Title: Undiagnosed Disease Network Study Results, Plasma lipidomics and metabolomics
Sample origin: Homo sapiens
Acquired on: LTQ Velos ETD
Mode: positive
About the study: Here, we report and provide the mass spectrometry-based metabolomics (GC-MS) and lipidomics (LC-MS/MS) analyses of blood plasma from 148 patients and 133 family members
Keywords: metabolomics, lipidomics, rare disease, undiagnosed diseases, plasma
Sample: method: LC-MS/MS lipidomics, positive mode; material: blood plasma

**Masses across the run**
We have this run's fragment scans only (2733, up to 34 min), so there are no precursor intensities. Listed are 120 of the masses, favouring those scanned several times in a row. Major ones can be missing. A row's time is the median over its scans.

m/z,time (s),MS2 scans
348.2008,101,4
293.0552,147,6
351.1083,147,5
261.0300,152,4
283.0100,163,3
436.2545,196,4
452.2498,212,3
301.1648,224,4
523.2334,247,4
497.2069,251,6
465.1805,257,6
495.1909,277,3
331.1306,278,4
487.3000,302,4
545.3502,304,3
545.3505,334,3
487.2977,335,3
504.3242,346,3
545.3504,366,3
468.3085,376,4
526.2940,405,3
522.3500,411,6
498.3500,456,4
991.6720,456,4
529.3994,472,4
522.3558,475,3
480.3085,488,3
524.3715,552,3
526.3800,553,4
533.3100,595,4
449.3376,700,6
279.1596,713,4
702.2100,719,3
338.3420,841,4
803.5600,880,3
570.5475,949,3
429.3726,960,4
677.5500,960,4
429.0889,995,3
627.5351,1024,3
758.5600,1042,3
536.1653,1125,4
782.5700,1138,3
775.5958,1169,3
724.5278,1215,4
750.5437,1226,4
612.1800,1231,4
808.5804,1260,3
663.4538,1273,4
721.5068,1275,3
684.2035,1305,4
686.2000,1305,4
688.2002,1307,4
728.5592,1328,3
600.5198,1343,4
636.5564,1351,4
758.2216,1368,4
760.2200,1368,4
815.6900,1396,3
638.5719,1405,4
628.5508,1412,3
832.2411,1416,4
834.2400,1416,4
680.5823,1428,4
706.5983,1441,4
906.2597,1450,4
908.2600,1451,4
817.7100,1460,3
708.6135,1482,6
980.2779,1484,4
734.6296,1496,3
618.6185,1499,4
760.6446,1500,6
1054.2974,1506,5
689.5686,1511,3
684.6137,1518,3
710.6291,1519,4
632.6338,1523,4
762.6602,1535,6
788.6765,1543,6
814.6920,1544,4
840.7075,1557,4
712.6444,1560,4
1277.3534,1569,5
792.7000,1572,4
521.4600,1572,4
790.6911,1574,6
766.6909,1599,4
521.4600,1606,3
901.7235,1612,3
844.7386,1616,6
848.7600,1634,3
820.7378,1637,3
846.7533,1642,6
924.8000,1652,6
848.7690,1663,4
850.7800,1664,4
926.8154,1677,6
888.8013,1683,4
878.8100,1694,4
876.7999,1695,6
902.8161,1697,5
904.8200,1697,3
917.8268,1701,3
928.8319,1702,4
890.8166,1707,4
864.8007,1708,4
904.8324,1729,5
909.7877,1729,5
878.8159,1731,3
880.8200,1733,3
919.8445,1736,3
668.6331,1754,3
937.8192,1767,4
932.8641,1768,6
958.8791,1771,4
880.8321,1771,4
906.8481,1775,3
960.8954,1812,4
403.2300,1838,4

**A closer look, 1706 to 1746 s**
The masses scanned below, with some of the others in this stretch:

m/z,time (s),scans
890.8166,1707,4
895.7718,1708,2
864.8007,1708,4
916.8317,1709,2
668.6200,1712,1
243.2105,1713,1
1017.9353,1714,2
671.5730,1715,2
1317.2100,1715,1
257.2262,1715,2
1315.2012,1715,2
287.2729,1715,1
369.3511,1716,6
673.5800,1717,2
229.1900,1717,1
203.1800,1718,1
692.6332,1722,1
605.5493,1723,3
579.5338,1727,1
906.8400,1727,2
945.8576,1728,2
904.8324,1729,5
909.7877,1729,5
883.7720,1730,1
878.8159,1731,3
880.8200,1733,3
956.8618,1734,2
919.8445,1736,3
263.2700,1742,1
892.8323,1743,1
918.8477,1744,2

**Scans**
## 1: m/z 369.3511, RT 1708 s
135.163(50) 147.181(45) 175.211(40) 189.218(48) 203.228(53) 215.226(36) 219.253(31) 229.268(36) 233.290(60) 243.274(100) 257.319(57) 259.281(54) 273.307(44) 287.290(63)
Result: The ion is C27H45+. A better scan would help confirm this. Some main peaks are unassigned, so the spectrum may be mixed.

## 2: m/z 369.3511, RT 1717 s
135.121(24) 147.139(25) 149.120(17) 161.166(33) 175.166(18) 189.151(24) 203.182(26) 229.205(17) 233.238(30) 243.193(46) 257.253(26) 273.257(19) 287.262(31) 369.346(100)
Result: By mass alone: 161.166 C8H21N2O+, 147.139 C8H19O2+.

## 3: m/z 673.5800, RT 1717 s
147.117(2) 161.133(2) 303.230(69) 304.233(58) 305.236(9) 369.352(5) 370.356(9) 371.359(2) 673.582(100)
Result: A weak lead: CE 18:2, C45H76O2, [M+Na]+. What was isolated is the M+2 isotope of that ion.

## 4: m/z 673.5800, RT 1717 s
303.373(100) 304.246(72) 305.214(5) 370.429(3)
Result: The ion is C45H76NaO2+. What was isolated is the M+2 isotope of that ion.

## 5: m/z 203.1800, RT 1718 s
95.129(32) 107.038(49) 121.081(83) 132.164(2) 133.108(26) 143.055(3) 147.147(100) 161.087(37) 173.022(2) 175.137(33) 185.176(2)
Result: Best ion formula, uncertain: C15H23+. A better scan would help confirm this. Some main peaks are unassigned, so the spectrum may be mixed.

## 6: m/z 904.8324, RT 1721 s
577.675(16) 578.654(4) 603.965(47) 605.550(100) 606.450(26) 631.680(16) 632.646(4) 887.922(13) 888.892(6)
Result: Ion C57H110NO6+, likely [M+NH4]+ of C57H106O6; structure open.

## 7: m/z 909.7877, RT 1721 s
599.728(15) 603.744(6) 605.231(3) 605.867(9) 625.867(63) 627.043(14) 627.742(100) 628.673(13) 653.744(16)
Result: Appears at about the same time as scan 6, and together they fit one molecule, C57H106O6, as [M+NH4]+ there and [M+Na]+ here. That would make the ion C57H106NaO6+.

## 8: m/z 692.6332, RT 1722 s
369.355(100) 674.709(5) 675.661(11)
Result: The ion is C47H82NO2+. Some main peaks are unassigned, so the spectrum may be mixed.

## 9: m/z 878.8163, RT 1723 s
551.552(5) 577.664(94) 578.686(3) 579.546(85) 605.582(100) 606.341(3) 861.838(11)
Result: Best ion formula, uncertain: C55H108NO6+. A better scan would help confirm this.

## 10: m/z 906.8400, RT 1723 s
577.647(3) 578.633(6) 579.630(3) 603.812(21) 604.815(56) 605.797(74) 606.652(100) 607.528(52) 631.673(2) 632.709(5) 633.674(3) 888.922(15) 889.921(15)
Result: The ion is C57H110NO6+. What was isolated is the M+2 isotope of that ion.

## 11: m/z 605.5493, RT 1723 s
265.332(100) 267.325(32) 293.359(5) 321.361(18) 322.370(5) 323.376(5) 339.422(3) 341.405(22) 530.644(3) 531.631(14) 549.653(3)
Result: The ion is C39H73O4+. A better scan would help confirm this.

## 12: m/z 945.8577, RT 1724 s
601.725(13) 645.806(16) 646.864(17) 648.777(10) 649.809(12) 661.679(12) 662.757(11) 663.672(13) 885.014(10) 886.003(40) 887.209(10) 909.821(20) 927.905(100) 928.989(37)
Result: Best ion formula, uncertain: C59H113N2O6+. This ion alone may not settle the call.

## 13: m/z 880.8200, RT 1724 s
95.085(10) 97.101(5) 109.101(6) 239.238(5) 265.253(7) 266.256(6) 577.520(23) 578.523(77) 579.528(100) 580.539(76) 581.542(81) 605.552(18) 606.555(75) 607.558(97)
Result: The ion is C55H108NO6+. What was isolated is the M+2 isotope of that ion.

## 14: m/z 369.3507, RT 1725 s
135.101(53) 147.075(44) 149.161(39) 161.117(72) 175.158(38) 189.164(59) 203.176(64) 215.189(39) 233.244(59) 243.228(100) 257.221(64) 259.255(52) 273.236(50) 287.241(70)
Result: Best ion formula, uncertain: C27H45+. A better scan would help confirm this. Some main peaks are unassigned, so the spectrum may be mixed.

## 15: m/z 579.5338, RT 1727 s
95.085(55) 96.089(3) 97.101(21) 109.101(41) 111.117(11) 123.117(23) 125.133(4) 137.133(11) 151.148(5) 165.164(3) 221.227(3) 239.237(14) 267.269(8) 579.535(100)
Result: Best ion formula, uncertain: C37H71O4+.

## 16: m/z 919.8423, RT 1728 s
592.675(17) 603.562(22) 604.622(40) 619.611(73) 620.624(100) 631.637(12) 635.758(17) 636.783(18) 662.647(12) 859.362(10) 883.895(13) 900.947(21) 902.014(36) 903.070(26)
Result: Best ion formula, uncertain: C57H111N2O6+. This ion alone may not settle the call.

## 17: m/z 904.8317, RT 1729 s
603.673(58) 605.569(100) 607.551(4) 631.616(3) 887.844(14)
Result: The ion is C57H110NO6+. A better scan would help confirm this.

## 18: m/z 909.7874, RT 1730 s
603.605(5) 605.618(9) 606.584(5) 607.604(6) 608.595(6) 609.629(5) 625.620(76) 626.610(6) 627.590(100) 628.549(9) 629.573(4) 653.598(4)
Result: Appears at about the same time as scan 6, and together they fit one molecule, C57H106O6, as [M+NH4]+ there and [M+Na]+ here. That would make the ion C57H106NaO6+.

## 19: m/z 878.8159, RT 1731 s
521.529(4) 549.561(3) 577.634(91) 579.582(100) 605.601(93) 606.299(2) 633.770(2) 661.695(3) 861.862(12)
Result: Best ion formula, uncertain: C55H108NO6+.

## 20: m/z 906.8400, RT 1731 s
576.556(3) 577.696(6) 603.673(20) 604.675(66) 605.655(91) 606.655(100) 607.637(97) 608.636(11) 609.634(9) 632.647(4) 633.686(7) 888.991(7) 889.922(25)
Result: Best ion formula, uncertain: C57H110NO6+. What was isolated is the M+2 isotope of that ion.

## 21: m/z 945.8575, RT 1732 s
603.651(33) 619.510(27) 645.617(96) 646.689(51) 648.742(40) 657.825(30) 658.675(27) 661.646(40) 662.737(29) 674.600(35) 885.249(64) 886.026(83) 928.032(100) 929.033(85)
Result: Best ion formula, uncertain: C59H113N2O6+. This ion alone may not settle the call.

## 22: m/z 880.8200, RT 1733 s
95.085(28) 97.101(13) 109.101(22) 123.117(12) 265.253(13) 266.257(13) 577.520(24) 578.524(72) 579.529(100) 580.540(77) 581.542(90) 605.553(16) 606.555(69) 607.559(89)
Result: The ion is C55H108NO6+. What was isolated is the M+2 isotope of that ion.

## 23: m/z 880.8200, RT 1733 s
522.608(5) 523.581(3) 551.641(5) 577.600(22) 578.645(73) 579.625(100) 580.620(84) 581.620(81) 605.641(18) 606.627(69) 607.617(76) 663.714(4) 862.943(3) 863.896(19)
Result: Best ion formula, uncertain: C55H108NO6+. What was isolated is the M+2 isotope of that ion.

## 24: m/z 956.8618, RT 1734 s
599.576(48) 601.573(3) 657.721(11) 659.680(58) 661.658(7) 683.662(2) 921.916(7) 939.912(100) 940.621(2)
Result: Best ion formula, uncertain: C61H114NO6+.

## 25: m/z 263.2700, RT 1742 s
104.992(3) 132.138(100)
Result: Best ion formula, uncertain: C14H35N2O2+.

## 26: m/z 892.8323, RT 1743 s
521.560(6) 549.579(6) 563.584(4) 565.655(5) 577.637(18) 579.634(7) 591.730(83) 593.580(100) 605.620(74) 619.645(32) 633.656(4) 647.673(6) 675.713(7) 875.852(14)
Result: Best ion formula, uncertain: C56H110NO6+. A better scan would help confirm this.

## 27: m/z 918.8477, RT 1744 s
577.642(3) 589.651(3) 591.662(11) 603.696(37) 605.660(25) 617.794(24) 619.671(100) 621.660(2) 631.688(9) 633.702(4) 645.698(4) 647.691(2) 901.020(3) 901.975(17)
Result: Best ion formula, uncertain: C58H112NO6+.

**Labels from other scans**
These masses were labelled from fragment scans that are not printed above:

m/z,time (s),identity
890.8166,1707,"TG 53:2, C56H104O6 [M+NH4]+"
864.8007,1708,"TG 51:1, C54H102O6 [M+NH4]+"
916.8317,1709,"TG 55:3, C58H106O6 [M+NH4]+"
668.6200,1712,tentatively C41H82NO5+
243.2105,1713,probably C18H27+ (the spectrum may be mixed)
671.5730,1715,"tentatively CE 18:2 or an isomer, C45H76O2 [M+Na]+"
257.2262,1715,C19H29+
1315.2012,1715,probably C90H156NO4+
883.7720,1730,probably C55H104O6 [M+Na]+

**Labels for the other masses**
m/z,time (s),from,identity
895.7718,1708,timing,probably [M+Na]+ of the molecule that gives 890.8166 (TG 53:2)
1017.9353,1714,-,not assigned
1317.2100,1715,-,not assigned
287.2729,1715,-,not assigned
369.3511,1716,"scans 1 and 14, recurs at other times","probably C27H45+ (the spectrum may be mixed) (perhaps background, or a peak's tail)"
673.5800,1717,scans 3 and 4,perhaps an isotope peak of C45H76NaO2+
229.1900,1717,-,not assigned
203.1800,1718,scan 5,tentatively C15H23+ (the spectrum may be mixed)
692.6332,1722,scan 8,probably C47H82NO2+ (the spectrum may be mixed)
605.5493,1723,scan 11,probably C39H73O4+
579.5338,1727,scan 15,tentatively C37H71O4+
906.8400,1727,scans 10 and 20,perhaps an isotope peak of C57H110NO6+
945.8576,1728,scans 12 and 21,tentatively C59H113N2O6+
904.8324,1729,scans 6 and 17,probably C57H106O6 [M+NH4]+
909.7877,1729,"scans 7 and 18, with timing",probably [M+Na]+ of the molecule that gives 904.8324 (C57H106O6)
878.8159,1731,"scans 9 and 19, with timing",probably [M+NH4]+ of the molecule that gives 883.7720 (C55H104O6)
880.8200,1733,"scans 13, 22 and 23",perhaps an isotope peak of C55H108NO6+
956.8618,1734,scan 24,tentatively C61H114NO6+
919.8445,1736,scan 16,tentatively C57H111N2O6+
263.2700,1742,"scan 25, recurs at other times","tentatively C14H35N2O2+ (perhaps background, or a peak's tail)"
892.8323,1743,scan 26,tentatively C56H110NO6+
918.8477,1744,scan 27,tentatively C58H112NO6+

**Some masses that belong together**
- At 1707 s, 2 masses probably come from one molecule, TG 53:2 (C56H104O6): 890.8166 [M+NH4]+ and 895.7718 [M+Na]+.
- At 1729 s, 2 masses probably come from one molecule, C57H106O6: 904.8324 [M+NH4]+ and 909.7877 [M+Na]+.
- At 1730 s, 2 masses probably come from one molecule, C55H104O6: 883.7720 [M+Na]+ and 878.8159 [M+NH4]+.